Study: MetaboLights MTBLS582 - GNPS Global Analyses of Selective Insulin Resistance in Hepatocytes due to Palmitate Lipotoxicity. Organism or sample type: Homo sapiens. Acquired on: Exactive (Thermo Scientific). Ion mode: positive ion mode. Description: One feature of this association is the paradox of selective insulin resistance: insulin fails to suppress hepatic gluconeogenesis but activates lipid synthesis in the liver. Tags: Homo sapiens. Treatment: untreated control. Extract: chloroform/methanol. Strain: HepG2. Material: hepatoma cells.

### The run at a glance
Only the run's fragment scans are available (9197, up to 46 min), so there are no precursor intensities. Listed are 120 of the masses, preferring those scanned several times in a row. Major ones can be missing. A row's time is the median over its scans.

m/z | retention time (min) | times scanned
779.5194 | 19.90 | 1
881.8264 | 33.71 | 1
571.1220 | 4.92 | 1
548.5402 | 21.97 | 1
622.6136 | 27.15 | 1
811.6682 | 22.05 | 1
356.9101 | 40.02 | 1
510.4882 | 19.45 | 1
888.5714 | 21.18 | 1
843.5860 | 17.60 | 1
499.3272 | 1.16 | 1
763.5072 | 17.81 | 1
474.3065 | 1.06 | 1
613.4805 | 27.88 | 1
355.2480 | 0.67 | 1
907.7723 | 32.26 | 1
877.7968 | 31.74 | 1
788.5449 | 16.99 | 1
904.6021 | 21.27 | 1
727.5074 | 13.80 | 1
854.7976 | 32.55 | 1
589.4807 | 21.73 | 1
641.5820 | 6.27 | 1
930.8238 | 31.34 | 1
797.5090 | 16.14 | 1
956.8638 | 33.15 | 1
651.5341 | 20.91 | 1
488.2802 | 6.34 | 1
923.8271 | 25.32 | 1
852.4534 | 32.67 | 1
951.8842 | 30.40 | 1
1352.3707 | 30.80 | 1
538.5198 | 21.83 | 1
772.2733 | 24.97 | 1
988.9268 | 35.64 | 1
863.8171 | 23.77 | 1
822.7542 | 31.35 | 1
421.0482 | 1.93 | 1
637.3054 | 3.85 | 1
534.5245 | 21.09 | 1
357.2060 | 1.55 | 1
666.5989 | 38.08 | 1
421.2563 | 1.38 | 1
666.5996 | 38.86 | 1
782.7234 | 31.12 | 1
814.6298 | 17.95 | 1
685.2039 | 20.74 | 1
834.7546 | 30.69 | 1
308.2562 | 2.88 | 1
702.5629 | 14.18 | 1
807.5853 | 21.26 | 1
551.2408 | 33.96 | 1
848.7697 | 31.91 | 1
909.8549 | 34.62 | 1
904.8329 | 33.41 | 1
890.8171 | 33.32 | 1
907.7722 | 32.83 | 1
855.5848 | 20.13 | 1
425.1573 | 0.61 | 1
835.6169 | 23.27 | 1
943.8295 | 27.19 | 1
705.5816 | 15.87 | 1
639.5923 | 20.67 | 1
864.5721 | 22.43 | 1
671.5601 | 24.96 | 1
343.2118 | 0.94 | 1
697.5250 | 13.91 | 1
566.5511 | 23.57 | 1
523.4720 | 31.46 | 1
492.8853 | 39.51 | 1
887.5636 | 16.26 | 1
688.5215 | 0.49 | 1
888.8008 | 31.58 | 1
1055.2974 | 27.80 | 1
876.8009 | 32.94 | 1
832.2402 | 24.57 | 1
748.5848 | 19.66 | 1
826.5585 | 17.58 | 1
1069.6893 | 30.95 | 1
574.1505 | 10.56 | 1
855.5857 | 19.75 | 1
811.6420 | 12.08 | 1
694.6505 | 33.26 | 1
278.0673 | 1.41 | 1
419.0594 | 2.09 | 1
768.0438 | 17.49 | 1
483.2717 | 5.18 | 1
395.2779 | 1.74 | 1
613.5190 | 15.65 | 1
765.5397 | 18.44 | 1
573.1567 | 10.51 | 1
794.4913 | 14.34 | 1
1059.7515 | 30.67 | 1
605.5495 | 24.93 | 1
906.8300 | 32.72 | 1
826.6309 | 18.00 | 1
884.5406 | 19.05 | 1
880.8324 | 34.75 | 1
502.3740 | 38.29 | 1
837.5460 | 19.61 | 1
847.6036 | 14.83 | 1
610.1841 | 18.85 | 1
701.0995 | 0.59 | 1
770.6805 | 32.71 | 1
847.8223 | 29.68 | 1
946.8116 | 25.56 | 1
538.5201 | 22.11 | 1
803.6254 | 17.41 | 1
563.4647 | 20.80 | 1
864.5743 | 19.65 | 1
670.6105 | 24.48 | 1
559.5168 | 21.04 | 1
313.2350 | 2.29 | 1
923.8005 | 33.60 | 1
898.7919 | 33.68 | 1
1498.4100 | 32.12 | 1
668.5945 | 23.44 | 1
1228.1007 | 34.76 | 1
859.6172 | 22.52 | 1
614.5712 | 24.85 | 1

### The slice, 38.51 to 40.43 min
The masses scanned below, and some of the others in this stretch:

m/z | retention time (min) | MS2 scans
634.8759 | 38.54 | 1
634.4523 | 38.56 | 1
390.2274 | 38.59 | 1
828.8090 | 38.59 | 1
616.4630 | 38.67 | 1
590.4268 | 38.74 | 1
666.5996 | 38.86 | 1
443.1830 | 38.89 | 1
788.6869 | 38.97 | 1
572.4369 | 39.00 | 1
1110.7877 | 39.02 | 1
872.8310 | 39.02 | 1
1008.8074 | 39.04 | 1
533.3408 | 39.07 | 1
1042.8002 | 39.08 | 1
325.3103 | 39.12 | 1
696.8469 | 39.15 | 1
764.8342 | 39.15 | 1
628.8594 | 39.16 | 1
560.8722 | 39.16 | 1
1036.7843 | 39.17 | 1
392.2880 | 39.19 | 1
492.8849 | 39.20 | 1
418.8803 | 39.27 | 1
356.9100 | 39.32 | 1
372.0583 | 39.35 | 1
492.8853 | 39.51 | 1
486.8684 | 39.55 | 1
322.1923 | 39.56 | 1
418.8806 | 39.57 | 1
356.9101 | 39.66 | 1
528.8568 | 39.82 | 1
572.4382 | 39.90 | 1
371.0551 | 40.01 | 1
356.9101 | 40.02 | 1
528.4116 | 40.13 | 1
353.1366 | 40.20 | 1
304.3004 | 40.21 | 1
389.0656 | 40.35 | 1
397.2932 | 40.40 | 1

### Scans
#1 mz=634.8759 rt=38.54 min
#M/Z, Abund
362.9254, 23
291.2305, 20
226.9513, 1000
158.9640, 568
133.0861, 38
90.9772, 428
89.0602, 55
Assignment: Likely salt cluster ion. Confidence 0.80.

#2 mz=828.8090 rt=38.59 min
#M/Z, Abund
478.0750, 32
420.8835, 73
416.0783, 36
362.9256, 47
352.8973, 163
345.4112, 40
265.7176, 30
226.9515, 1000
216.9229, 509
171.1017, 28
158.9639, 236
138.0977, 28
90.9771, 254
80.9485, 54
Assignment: Probably not a sample metabolite as such: salt cluster ion, C11H11O22ClNa13+. Confidence 0.81.

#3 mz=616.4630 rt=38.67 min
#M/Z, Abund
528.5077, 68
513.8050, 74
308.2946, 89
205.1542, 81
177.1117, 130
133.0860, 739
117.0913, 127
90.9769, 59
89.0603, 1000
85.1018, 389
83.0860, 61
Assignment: [M+NH4]+ of C30H62O11; a weak lead is CCCCCCCCCCOCCOCCOCCOCCOCCOCCOCCOCCOCCOCCO or something close to it. Confidence 0.52. Class: Organooxygen compounds.
Peaks: 133.0860 = C6H13O3+; 117.0913 = C6H13O2+; 89.0603 = C4H9O2+; 85.1018 = C6H13+; 83.0860 = C6H11+
Possible structures for C30H62O11 [M+NH4]+ (probability): CCCCCCCCCCOCCOCCOCCOCCOCCOCCOCCOCCOCCOCCO, p=0.36; none of these, p=0.64

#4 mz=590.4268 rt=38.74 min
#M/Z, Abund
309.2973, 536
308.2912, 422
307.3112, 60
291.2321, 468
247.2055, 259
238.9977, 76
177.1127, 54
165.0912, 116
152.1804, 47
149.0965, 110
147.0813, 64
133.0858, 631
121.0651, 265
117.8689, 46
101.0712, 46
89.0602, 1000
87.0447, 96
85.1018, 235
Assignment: [M+NH4]+ of C31H56O9; a weak lead is CCCCCCCCCc1ccc(OCCOCCOCCOCCOCCOCCOCCOCCO)cc1 or something close to it. Confidence 0.53. Class: Phenol ethers.
Peaks: 291.2321 = C19H31O2+; 165.0912 = C10H13O2+; 149.0965 = C10H13O+; 147.0813 = C10H11O+; 121.0651 = C8H9O+; 87.0447 = C4H7O2+; 85.1018 = C6H13+
Possible structures for C31H56O9 [M+NH4]+ (probability): CCCCCCCCCc1ccc(OCCOCCOCCOCCOCCOCCOCCOCCO)cc1, p=0.37; none of these, p=0.63

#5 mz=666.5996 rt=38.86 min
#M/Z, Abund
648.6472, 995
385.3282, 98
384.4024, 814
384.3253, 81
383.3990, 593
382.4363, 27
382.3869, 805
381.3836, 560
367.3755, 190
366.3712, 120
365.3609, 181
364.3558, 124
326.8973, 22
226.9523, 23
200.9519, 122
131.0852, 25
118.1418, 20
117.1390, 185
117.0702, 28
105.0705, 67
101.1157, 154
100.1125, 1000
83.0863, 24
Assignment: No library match. Formula: undetermined. By mass alone: 117.1390 C6H17N2+, 105.0705 C8H9+, 100.1125 C6H14N+.

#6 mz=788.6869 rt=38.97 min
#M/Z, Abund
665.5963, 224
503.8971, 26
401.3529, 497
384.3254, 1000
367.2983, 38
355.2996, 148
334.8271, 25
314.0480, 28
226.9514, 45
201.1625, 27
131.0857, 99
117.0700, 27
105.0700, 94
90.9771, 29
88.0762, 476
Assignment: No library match. Formula: undetermined. By mass alone: 131.0857 C10H11+, 105.0700 C8H9+, 88.0762 C4H10NO+.

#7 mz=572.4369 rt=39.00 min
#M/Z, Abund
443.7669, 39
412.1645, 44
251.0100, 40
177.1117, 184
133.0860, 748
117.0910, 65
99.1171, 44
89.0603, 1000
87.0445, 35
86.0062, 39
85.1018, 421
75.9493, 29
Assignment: [M+NH4]+ of C28H58O10; a weak lead is CCCCCCCCCCOCCOCCOCCOCCOCCOCCOCCOCCOCCO or something close to it. Confidence 0.52. Class: Organooxygen compounds.
Peaks: 133.0860 = C6H13O3+; 117.0910 = C6H13O2+; 99.1171 = C7H15+; 89.0603 = C4H9O2+; 85.1018 = C6H13+
Possible structures for C28H58O10 [M+NH4]+ (probability): CCCCCCCCCCOCCOCCOCCOCCOCCOCCOCCOCCOCCO, p=0.32; CC(C)CCCCCCCOCCOCCOCCOCCOCCOCCOCCOCCOCCO, p=0.04; none of these, p=0.64

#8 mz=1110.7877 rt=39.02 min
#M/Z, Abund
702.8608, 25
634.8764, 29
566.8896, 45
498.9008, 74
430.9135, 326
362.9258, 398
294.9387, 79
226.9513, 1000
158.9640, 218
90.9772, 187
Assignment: Likely salt cluster ion. Confidence 0.89.

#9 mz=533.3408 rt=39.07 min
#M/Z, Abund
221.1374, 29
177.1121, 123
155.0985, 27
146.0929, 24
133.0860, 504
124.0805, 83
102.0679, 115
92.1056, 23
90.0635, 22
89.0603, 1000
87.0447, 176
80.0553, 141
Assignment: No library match. Formula: undetermined. By mass alone: 133.0860 C6H13O3+, 89.0603 C4H9O2+, 87.0447 C4H7O2+. Commonly read as 133.0860 (polyethylene glycol unit), 89.0603 (polyethylene glycol unit), though other structures fit.

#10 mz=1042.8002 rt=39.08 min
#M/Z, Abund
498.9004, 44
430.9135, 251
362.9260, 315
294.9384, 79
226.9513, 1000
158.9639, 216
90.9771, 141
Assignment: Likely salt cluster ion. Confidence 0.90.

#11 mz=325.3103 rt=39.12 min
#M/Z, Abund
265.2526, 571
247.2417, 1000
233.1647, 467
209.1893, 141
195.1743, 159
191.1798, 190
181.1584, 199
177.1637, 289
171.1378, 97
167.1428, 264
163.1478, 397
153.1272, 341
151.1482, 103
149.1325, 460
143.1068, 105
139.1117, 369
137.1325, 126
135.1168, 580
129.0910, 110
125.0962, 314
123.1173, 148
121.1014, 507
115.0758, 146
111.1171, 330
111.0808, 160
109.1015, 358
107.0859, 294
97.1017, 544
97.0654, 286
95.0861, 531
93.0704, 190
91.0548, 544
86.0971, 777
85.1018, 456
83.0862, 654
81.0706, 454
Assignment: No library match. Formula: undetermined. By mass alone: 151.1482 C11H19+, 143.1068 C8H15O2+, 137.1325 C10H17+, 125.0962 C8H13O+, 123.1173 C9H15+, 121.1014 C9H13+, 115.0758 C6H11O2+, 111.1171 C8H15+, 111.0808 C7H11O+, 109.1015 C8H13+, 107.0859 C8H11+, 97.1017 C7H13+, 97.0654 C6H9O+, 95.0861 C7H11+, 93.0704 C7H9+, 91.0548 C7H7+, 86.0971 C5H12N+, 85.1018 C6H13+, 83.0862 C6H11+, 81.0706 C6H9+. Commonly read as 91.0548 (benzyl or tropylium), 86.0971 (leucine or isoleucine immonium), though other structures fit.

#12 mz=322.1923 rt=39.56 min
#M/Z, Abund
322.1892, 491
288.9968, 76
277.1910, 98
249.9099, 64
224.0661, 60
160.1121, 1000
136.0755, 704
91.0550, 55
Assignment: Ion formula probably C20H24N3O+. This scan alone may not settle the call. Confidence 0.66.
Peaks: 322.1892 = C20H24N3O+ precursor; 160.1121 = C11H14N+; 136.0755 = C8H10NO+; 91.0550 = C7H7+

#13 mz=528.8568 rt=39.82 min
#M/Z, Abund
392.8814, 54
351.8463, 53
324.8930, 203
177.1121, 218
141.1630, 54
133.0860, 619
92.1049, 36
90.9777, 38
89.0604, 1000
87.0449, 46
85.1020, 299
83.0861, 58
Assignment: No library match. Formula: undetermined. By mass alone: 133.0860 C6H13O3+, 89.0604 C4H9O2+, 85.1020 C6H13+, 83.0861 C6H11+. Commonly read as 133.0860 (polyethylene glycol unit), 89.0604 (polyethylene glycol unit), though other structures fit.

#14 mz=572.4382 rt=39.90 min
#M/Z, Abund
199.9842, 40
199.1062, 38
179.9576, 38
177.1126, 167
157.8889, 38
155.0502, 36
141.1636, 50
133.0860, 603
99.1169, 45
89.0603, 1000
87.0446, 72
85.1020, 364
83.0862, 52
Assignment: [M+NH4]+ of C28H58O10; a weak lead is CCCCCCCCCCOCCOCCOCCOCCOCCOCCOCCOCCOCCO or something close to it. Confidence 0.52. Class: Organooxygen compounds.
Peaks: 177.1126 = C8H17O4+; 141.1636 = C10H21+; 133.0860 = C6H13O3+; 99.1169 = C7H15+; 89.0603 = C4H9O2+; 87.0446 = C4H7O2+; 85.1020 = C6H13+; 83.0862 = C6H11+
Possible structures for C28H58O10 [M+NH4]+ (probability): CCCCCCCCCCOCCOCCOCCOCCOCCOCCOCCOCCOCCO, p=0.32; CC(C)CCCCCCCOCCOCCOCCOCCOCCOCCOCCOCCOCCO, p=0.04; none of these, p=0.64

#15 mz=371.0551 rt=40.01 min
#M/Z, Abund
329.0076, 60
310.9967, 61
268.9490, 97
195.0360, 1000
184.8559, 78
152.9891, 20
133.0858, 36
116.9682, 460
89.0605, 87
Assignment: Likely metal adduct ion. Confidence 0.78.

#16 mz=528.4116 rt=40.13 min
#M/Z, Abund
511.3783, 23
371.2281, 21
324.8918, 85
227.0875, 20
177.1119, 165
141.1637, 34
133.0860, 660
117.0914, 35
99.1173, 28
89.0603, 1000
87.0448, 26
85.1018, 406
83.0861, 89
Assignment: [M+NH4]+ of C26H54O9; a weak lead is CCCCCCCCCCOCCOCCOCCOCCOCCOCCOCCOCCO or something close to it. Confidence 0.52. Class: Organooxygen compounds.
Peaks: 177.1119 = C8H17O4+; 133.0860 = C6H13O3+; 89.0603 = C4H9O2+; 85.1018 = C6H13+; 83.0861 = C6H11+
Possible structures for C26H54O9 [M+NH4]+ (probability): CCCCCCCCCCOCCOCCOCCOCCOCCOCCOCCOCCO, p=0.29; CC(C)CCCCCCCOCCOCCOCCOCCOCCOCCOCCOCCO, p=0.08; CCCCCC(CCC)COCCOCCOCCOCCOCCOCCOCCOCCO, p=0.04; none of these, p=0.59

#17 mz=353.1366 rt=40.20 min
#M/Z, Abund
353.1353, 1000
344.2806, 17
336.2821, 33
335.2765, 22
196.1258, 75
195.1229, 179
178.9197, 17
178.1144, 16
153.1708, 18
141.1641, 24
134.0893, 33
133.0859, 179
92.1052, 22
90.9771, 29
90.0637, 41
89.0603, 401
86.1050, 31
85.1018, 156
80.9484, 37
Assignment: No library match. Formula: undetermined. By mass alone: 141.1641 C10H21+, 89.0603 C4H9O2+, 85.1018 C6H13+. Commonly read as 89.0603 (polyethylene glycol unit), though other structures fit.

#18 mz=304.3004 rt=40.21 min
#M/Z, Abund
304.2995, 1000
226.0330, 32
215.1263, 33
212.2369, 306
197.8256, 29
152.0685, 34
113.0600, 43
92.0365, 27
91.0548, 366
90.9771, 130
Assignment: Ion formula probably C21H38N+. This scan alone may not settle the call.

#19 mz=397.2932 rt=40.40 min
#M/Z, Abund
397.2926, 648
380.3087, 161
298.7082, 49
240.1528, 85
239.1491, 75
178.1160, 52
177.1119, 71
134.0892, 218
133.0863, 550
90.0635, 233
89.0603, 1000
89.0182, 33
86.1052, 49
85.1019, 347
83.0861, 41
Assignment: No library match. Formula: undetermined. By mass alone: 133.0863 C6H13O3+, 89.0603 C4H9O2+, 85.1019 C6H13+. Commonly read as 133.0863 (polyethylene glycol unit), 89.0603 (polyethylene glycol unit), though other structures fit.

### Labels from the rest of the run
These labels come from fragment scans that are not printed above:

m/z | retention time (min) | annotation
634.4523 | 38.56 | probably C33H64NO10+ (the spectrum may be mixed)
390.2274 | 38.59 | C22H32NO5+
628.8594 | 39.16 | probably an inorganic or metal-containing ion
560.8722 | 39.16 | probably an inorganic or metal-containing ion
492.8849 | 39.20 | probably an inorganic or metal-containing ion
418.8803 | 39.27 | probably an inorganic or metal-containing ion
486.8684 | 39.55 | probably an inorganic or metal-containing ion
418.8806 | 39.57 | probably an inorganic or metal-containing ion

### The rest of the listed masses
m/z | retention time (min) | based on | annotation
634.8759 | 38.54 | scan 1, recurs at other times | probably a salt cluster ion (perhaps background, or a peak's tail)
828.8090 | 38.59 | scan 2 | probably a salt cluster ion
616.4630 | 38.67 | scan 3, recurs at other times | tentatively CCCCCCCCCCOCCOCCOCCOCCOCCOCCOCCOCCOCCOCCO or an isomer, C30H62O11 [M+NH4]+, usually a lab contaminant (perhaps background, or a peak's tail)
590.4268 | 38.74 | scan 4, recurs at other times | tentatively CCCCCCCCCc1ccc(OCCOCCOCCOCCOCCOCCOCCOCCO)cc1 or an isomer, C31H56O9 [M+NH4]+, usually a lab contaminant (perhaps background, or a peak's tail)
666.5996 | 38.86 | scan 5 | no label
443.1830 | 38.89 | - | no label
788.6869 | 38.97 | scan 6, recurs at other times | no label (perhaps background, or a peak's tail)
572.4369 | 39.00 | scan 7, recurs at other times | tentatively CCCCCCCCCCOCCOCCOCCOCCOCCOCCOCCOCCOCCO or an isomer, C28H58O10 [M+NH4]+, usually a lab contaminant (perhaps background, or a peak's tail)
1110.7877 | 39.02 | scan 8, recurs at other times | probably a salt cluster ion (perhaps background, or a peak's tail)
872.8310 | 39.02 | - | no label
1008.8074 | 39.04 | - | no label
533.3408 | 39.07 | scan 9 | no label
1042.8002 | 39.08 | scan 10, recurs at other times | probably a salt cluster ion (perhaps background, or a peak's tail)
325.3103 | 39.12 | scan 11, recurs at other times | no label (perhaps background, or a peak's tail)
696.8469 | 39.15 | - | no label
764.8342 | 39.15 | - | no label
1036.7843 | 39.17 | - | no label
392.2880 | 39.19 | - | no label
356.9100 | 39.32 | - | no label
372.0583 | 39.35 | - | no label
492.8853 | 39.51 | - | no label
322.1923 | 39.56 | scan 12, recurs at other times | tentatively C20H24N3O+ (perhaps background, or a peak's tail)
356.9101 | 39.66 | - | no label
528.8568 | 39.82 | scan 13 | no label
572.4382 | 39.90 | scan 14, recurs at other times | tentatively CCCCCCCCCCOCCOCCOCCOCCOCCOCCOCCOCCOCCO or an isomer, C28H58O10 [M+NH4]+, usually a lab contaminant (perhaps background, or a peak's tail)
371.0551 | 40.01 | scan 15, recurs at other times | probably a metal adduct ion (perhaps background, or a peak's tail)
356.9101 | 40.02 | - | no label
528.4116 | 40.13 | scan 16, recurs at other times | tentatively CCCCCCCCCCOCCOCCOCCOCCOCCOCCOCCOCCO or an isomer, C26H54O9 [M+NH4]+, usually a lab contaminant (perhaps background, or a peak's tail)
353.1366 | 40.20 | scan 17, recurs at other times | no label (perhaps background, or a peak's tail)
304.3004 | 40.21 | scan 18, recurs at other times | tentatively C21H38N+ (perhaps background, or a peak's tail)
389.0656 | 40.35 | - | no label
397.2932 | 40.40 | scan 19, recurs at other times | no label (perhaps background, or a peak's tail)